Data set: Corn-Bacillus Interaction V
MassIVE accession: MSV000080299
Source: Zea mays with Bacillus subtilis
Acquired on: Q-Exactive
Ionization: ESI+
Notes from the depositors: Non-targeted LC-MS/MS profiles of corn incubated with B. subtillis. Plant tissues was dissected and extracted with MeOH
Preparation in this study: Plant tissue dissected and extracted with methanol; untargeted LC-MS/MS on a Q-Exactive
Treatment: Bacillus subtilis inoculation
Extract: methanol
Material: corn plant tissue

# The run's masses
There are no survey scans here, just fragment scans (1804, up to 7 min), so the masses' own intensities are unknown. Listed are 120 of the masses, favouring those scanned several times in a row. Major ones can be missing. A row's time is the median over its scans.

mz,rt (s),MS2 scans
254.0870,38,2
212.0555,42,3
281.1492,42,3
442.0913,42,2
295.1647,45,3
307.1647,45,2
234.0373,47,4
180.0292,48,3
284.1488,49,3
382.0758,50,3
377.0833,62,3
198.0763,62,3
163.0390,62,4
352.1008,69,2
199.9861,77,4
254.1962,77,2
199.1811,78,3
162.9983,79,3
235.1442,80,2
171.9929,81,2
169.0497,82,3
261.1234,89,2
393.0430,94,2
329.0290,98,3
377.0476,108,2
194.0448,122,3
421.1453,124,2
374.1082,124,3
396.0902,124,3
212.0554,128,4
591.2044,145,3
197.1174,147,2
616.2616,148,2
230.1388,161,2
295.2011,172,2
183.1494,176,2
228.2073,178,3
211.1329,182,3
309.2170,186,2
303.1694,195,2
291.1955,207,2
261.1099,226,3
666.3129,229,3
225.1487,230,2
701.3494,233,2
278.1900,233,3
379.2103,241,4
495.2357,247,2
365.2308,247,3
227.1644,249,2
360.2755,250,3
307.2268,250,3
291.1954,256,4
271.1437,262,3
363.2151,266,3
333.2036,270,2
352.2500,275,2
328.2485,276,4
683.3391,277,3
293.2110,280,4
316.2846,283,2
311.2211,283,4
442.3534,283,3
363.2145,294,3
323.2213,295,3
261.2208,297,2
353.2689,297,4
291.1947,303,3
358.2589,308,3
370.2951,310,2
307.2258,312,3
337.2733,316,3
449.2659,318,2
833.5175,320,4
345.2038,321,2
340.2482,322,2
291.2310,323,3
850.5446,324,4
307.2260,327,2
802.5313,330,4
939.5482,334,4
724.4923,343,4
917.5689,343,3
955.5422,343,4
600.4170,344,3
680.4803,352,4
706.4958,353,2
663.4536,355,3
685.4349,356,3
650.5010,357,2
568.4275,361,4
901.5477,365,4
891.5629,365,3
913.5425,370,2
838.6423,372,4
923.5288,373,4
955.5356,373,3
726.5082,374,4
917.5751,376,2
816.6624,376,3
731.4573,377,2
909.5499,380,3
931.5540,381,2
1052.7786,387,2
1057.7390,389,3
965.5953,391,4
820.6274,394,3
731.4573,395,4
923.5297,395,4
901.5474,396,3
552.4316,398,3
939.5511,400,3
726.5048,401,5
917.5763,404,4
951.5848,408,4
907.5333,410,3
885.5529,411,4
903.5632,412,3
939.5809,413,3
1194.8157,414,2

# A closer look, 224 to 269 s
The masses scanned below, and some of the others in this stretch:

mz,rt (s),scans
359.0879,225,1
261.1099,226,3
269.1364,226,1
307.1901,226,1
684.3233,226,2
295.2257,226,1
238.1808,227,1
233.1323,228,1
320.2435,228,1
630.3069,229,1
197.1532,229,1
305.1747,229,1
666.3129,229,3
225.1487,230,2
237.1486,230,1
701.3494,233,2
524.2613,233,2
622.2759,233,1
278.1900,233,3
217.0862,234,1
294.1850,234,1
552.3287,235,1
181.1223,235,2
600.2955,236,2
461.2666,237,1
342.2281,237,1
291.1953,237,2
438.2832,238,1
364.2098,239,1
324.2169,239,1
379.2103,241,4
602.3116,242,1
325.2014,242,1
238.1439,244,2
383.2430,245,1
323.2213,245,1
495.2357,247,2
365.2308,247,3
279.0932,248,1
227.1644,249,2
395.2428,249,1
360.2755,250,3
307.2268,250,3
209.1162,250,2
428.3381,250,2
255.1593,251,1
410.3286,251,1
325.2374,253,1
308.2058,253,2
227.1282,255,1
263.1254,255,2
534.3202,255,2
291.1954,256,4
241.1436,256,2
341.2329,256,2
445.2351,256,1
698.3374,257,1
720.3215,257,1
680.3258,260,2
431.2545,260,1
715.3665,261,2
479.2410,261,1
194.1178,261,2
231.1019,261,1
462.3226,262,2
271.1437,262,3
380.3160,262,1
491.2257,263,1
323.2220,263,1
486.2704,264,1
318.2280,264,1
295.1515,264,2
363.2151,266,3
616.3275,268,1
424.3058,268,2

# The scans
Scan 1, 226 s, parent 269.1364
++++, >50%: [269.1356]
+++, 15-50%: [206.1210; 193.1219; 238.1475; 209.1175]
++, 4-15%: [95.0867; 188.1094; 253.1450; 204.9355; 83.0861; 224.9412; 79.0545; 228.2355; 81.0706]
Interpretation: The ion is C12H22NaO5+. A better scan would help confirm this.

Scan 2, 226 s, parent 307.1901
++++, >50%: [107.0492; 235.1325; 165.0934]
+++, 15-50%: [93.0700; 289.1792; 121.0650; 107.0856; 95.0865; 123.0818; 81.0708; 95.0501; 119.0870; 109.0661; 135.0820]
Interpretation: The ion is C18H27O4+. (p = 0.98).
Assigned peaks:
  81.0708 = C6H9+
  93.0700 = C7H9+
  95.0501 = C6H7O+
  95.0865 = C7H11+
  107.0492 = C7H7O+
  107.0856 = C8H11+
  121.0650 = C8H9O+
  235.1325 = C14H19O3+
  289.1792 = C18H25O3+

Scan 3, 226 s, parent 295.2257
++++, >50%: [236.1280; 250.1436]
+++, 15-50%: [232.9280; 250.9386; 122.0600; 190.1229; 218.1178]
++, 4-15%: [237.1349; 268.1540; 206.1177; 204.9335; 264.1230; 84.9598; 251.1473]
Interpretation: Tentative composition C18H31O3+. A better scan would help confirm this. Much of the strong signal is not assigned to this ion.

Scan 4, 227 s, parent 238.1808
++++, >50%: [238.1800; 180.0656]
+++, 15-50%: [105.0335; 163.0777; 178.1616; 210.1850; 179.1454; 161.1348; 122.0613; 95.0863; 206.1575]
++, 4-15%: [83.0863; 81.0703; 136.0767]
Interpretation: Tentative composition C14H24NO2+. A better scan would help confirm this.

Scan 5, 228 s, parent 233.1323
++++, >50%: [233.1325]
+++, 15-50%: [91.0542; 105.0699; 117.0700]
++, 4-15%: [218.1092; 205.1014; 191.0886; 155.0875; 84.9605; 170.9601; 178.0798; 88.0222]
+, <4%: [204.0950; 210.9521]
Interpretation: The ion is C18H17+. A better scan would help confirm this. (p = 0.98).
Assigned peaks:
  91.0542 = C7H7+
  105.0699 = C8H9+
  117.0700 = C9H9+
  205.1014 = C16H13+
  218.1092 = C17H14+•
  233.1325 = C18H17+ (precursor)

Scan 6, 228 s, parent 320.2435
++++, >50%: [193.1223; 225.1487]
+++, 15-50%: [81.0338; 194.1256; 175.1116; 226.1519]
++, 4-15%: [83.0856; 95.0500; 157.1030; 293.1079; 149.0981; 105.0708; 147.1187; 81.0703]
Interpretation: Tentative composition C16H34NO5+. The call may need more than this one scan. (p = 0.70).
Assigned peaks:
  81.0338 = C5H5O+
  81.0703 = C6H9+
  83.0856 = C6H11+
  95.0500 = C6H7O+
  105.0708 = C8H9+
  175.1116 = C12H15O+
  225.1487 = C13H21O3+

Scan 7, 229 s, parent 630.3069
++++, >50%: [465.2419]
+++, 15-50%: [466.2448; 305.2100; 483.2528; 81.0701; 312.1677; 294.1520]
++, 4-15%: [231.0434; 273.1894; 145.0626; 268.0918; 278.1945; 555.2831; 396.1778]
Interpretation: Small ions: 81.0701 C6H9+. Formula: undetermined. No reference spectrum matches.

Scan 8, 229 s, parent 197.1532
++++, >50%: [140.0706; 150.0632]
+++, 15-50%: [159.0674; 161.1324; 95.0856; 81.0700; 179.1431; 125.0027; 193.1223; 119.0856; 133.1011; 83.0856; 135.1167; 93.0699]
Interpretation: The ion is C12H21O2+. Much of the strong signal is not assigned to this ion.

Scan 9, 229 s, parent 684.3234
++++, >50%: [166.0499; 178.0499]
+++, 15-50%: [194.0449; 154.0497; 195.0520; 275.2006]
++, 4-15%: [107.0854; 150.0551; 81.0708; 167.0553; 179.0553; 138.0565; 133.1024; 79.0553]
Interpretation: Small ions: 107.0854 C8H11+, 81.0708 C6H9+, 79.0553 C6H7+. Formula: undetermined. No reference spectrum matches.

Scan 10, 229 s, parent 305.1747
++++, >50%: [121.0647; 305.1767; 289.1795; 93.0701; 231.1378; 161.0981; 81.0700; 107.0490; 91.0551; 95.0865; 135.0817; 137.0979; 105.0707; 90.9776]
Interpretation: Tentative composition C18H25O4+. (p = 0.74).
Assigned peaks:
  81.0700 = C6H9+
  91.0551 = C7H7+
  93.0701 = C7H9+
  95.0865 = C7H11+
  105.0707 = C8H9+
  107.0490 = C7H7O+
  121.0647 = C8H9O+
  231.1378 = C15H19O2+
  305.1767 = C18H25O4+ (precursor)

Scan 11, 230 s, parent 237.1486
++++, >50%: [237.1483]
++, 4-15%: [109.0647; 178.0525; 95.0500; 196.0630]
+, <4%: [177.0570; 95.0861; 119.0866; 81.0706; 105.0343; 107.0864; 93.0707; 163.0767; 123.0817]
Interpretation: C14H21O3+; most likely C14H20O3 as [M+H]+. No structure assigned. (p = 0.72).
Assigned peaks:
  81.0706 = C6H9+
  93.0707 = C7H9+
  95.0500 = C6H7O+
  95.0861 = C7H11+
  105.0343 = C7H5O+
  107.0864 = C8H11+
  109.0647 = C7H9O+
  119.0866 = C9H11+
  237.1483 = C14H21O3+ (precursor)

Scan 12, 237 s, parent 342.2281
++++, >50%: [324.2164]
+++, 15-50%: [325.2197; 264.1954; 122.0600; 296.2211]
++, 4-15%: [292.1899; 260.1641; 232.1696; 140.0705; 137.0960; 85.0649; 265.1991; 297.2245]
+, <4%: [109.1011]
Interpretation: Tentative composition C18H32NO5+. Another ion of the same compound would help confirm this. (p = 0.86).
Assigned peaks:
  85.0649 = C5H9O+
  137.0960 = C9H13O+
  232.1696 = C15H22NO+
  260.1641 = C16H22NO2+
  264.1954 = C16H26NO2+
  292.1899 = C17H26NO3+
  296.2211 = C17H30NO3+
  324.2164 = C18H30NO4+

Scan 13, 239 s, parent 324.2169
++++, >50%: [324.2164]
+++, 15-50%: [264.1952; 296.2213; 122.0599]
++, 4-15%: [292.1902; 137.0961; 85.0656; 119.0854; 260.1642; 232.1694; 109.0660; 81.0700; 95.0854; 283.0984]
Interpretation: The ion is C18H30NO4+. (p = 0.98).
Assigned peaks:
  81.0700 = C6H9+
  85.0656 = C5H9O+
  95.0854 = C7H11+
  119.0854 = C9H11+
  122.0599 = C7H8NO+
  137.0961 = C9H13O+
  232.1694 = C15H22NO+
  260.1642 = C16H22NO2+
  264.1952 = C16H26NO2+
  292.1902 = C17H26NO3+
  296.2213 = C17H30NO3+
  324.2164 = C18H30NO4+ (precursor)

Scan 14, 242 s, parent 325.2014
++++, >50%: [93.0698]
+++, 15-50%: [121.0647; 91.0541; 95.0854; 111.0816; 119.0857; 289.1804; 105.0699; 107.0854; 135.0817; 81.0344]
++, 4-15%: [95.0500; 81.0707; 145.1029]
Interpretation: The ion is C18H29O5+. (p = 1.00).
Assigned peaks:
  81.0344 = C5H5O+
  81.0707 = C6H9+
  91.0541 = C7H7+
  93.0698 = C7H9+
  95.0500 = C6H7O+
  95.0854 = C7H11+
  105.0699 = C8H9+
  107.0854 = C8H11+
  119.0857 = C9H11+
  121.0647 = C8H9O+
  289.1804 = C18H25O3+

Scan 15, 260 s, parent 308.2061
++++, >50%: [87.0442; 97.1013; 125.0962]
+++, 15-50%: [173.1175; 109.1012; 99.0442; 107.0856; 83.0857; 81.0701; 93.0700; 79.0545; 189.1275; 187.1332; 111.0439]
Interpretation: Formula candidates: C14H30NO6+, score 0.64. Top candidate: [M+NH4]+ of C14H26O6. Assuming C14H30NO6+: assigned ions: 189.1275 C13H17O+, 187.1332 C10H19O3+, 173.1175 C9H17O3+, 125.0962 C8H13O+, 111.0439 C6H7O2+, 109.1012 C8H13+, 107.0856 C8H11+, 99.0442 C5H7O2+, 97.1013 C7H13+, 93.0700 C7H9+, 87.0442 C4H7O2+, 83.0857 C6H11+, 81.0701 C6H9+, 79.0545 C6H7+. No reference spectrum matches.

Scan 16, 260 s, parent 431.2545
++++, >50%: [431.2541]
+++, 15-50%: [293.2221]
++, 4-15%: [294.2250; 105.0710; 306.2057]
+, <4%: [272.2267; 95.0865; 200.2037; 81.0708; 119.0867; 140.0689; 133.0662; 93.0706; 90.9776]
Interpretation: Small ions: 95.0865 C7H11+, 81.0708 C6H9+. Formula: undetermined. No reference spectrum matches.

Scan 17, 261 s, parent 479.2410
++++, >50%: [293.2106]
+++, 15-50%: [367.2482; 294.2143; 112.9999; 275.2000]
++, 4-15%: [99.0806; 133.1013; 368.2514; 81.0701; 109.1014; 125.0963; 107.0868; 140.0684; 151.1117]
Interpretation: Small ions: 133.1013 C10H13+, 109.1014 C8H13+, 81.0701 C6H9+. Formula: undetermined. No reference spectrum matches.

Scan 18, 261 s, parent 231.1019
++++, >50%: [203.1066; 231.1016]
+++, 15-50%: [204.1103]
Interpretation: C14H15O3+; most likely C14H14O3 as [M+H]+. No structure assigned. (p = 0.85).
Assigned peaks:
  203.1066 = C13H15O2+
  231.1016 = C14H15O3+ (precursor)

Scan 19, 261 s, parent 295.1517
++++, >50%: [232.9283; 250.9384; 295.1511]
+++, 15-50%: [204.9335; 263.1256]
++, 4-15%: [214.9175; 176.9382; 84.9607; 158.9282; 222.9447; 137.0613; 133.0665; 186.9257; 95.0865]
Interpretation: C14H24NaO5+; most likely C14H24O5 as [M+Na]+. No structure assigned. Much of the strong signal is not assigned to this ion.

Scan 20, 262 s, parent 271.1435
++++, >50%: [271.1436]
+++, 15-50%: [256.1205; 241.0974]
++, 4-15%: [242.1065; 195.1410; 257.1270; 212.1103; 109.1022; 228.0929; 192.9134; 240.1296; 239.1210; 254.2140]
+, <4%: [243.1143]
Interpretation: C16H19N2O2+; most likely C16H18N2O2 as [M+H]+. No structure assigned. A better scan would help confirm this. (p = 0.82).
Assigned peaks:
  109.1022 = C8H13+
  241.0974 = C14H13N2O2+
  242.1065 = C14H14N2O2+•
  243.1143 = C14H15N2O2+
  256.1205 = C15H16N2O2+•
  257.1270 = C15H17N2O2+
  271.1436 = C16H19N2O2+ (precursor)

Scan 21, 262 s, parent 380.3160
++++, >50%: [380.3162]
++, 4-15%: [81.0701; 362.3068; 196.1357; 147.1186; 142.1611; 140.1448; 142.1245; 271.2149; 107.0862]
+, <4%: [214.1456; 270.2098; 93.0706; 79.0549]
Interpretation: The ion is C23H42NO3+.

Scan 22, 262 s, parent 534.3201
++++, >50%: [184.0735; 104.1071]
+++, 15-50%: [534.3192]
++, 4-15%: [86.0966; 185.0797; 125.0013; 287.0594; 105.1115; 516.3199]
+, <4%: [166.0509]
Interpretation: Probably PC 18:2, C26H48NO8P, as [M+H]+. (p = 0.87).
Assigned peaks:
  86.0966 = C5H12N+
  104.1071 = C5H14NO+
  184.0735 = C5H15NO4P+
  534.3192 = C26H49NO8P+ (precursor)

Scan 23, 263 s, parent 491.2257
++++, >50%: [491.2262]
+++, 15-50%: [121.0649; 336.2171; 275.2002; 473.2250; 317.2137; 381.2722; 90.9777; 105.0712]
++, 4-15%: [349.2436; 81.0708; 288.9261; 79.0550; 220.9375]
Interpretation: Tentative composition C24H36NaO9+. Another ion of the same compound would help confirm this.

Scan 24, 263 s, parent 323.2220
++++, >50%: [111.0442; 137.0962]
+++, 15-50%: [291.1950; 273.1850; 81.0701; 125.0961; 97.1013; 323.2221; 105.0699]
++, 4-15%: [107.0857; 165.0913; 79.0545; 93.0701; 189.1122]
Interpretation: Tentatively the lipid FA 18:4;O2 methyl ester (C19H30O4, [M+H]+). (p = 0.52).
Assigned peaks:
  79.0545 = C6H7+
  81.0701 = C6H9+
  93.0701 = C7H9+
  97.1013 = C7H13+
  105.0699 = C8H9+
  107.0857 = C8H11+
  111.0442 = C6H7O2+
  125.0961 = C8H13O+
  137.0962 = C9H13O+
  165.0913 = C10H13O2+
  189.1122 = C9H17O4+
  273.1850 = C18H25O2+
  291.1950 = C18H27O3+
  323.2221 = C19H31O4+ (precursor)

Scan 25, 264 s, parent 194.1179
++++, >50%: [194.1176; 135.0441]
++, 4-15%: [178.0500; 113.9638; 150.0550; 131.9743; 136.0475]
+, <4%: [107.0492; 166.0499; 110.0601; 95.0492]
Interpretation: C11H16NO2+; most likely C11H15NO2 as [M+H]+. No structure assigned. (p = 0.74).
Assigned peaks:
  107.0492 = C7H7O+
  135.0441 = C8H7O2+
  150.0550 = C8H8NO2+
  194.1176 = C11H16NO2+ (precursor)

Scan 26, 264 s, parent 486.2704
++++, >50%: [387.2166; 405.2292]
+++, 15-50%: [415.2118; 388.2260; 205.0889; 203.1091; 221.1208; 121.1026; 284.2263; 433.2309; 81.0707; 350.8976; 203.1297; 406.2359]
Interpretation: Tentative composition C24H40NO9+. A better scan would help confirm this. (p = 0.73).
Assigned peaks:
  81.0707 = C6H9+
  203.1297 = C13H17NO+•
  205.0889 = C15H11N+•
  221.1208 = C16H15N+•
  387.2166 = C23H31O5+
  388.2260 = C23H32O5+•
  405.2292 = C23H33O6+
  406.2359 = C23H34O6+•
  415.2118 = C24H31O6+
  433.2309 = C20H35NO9+•

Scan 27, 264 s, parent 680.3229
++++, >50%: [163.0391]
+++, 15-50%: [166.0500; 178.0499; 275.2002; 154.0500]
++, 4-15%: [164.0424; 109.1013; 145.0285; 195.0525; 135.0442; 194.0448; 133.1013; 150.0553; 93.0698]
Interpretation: Small ions: 133.1013 C10H13+, 109.1013 C8H13+, 93.0698 C7H9+. Formula: undetermined. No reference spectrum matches.

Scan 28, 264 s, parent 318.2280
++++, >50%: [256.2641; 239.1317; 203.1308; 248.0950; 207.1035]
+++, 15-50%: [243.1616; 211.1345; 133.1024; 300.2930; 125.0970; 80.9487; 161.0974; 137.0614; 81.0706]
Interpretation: Tentative composition C16H32NO5+. The call may need more than this one scan.

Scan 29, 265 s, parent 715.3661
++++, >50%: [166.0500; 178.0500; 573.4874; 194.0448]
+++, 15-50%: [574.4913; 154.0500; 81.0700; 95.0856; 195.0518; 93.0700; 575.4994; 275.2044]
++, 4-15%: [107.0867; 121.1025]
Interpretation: Small ions: 95.0856 C7H11+, 93.0700 C7H9+, 81.0700 C6H9+. Formula: undetermined. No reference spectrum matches.

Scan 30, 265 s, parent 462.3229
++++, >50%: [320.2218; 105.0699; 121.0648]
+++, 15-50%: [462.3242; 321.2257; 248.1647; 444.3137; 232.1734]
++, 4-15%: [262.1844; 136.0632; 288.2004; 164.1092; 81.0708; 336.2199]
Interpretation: Tentative composition C27H44NO5+. (p = 0.63).
Assigned peaks:
  81.0708 = C6H9+
  105.0699 = C8H9+
  121.0648 = C8H9O+
  248.1647 = C15H22NO2+
  320.2218 = C19H30NO3+
  444.3137 = C27H42NO4+
  462.3242 = C27H44NO5+ (precursor)

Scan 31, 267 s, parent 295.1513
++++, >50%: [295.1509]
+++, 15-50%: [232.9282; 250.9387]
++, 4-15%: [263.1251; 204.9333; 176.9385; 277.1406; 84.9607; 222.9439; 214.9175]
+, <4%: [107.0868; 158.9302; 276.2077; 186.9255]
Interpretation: C14H24NaO5+; most likely C14H24O5 as [M+Na]+. No structure assigned.

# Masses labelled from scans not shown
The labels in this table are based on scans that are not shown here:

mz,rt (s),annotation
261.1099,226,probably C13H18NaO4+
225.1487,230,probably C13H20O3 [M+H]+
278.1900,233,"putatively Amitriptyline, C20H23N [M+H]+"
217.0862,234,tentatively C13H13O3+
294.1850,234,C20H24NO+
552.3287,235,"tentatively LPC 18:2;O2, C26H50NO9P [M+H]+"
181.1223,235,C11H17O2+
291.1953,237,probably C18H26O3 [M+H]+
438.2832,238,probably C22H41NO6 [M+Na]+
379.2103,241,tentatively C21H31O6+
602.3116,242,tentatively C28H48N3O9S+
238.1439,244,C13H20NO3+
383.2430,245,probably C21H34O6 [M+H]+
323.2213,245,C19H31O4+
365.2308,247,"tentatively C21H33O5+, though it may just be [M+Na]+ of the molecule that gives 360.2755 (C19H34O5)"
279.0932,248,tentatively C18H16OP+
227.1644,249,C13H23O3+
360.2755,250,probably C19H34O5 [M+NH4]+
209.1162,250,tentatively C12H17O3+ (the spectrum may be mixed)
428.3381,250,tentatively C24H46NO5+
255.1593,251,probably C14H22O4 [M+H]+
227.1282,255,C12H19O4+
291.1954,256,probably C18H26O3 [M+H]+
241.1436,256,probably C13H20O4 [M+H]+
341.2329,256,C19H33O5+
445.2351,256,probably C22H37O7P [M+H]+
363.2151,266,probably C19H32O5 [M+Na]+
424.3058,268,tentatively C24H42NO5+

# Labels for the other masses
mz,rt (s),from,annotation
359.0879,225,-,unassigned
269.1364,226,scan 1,probably C12H22NaO5+
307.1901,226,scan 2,C18H27O4+
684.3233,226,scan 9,unassigned
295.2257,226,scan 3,tentatively C18H31O3+ (the spectrum may be mixed)
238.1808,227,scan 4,tentatively C14H24NO2+
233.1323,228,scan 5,probably C18H17+
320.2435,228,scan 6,tentatively C16H34NO5+
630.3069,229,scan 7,unassigned
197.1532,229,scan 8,probably C12H21O2+ (the spectrum may be mixed)
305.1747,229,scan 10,tentatively C18H25O4+
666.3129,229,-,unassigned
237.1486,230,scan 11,probably C14H20O3 [M+H]+
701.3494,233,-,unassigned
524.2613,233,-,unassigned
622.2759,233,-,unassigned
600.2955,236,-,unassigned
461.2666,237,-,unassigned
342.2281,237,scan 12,tentatively C18H32NO5+
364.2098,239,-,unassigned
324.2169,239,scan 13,C18H30NO4+
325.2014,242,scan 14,C18H29O5+
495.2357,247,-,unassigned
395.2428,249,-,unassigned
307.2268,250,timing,probably [M+H-2H2O]+ of the molecule that gives 360.2755 (C19H34O5)
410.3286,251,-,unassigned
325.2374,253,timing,probably [M+H-H2O]+ of the molecule that gives 360.2755 (C19H34O5)
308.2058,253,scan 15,unassigned
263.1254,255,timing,probably [M+Na]+ of the molecule that gives 241.1436 (C13H20O4)
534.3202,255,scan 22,"likely PC 18:2, C26H48NO8P [M+H]+"
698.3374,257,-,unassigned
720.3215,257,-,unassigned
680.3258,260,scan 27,unassigned
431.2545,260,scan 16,unassigned
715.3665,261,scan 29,unassigned
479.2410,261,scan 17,unassigned
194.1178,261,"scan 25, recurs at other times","probably C11H15NO2 [M+H]+ (perhaps background, or a peak's tail)"
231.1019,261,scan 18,probably C14H14O3 [M+H]+
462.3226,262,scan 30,tentatively C27H44NO5+
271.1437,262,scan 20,probably C16H18N2O2 [M+H]+
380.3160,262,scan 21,probably C23H42NO3+
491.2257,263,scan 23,tentatively C24H36NaO9+
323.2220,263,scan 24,"tentatively FA 18:4;O2 methyl ester, C19H30O4 [M+H]+"
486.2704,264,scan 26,tentatively C24H40NO9+
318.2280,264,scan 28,tentatively C16H32NO5+
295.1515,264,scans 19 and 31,probably C14H24O5 [M+Na]+ (the spectrum may be mixed)
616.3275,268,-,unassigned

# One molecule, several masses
- At 250 s, 3 masses probably come from one molecule, C19H34O5: 360.2755 [M+NH4]+, 325.2374 [M+H-H2O]+ and 307.2268 [M+H-2H2O]+.
- At 256 s, 2 masses probably come from one molecule, C13H20O4: 241.1436 [M+H]+ and 263.1254 [M+Na]+.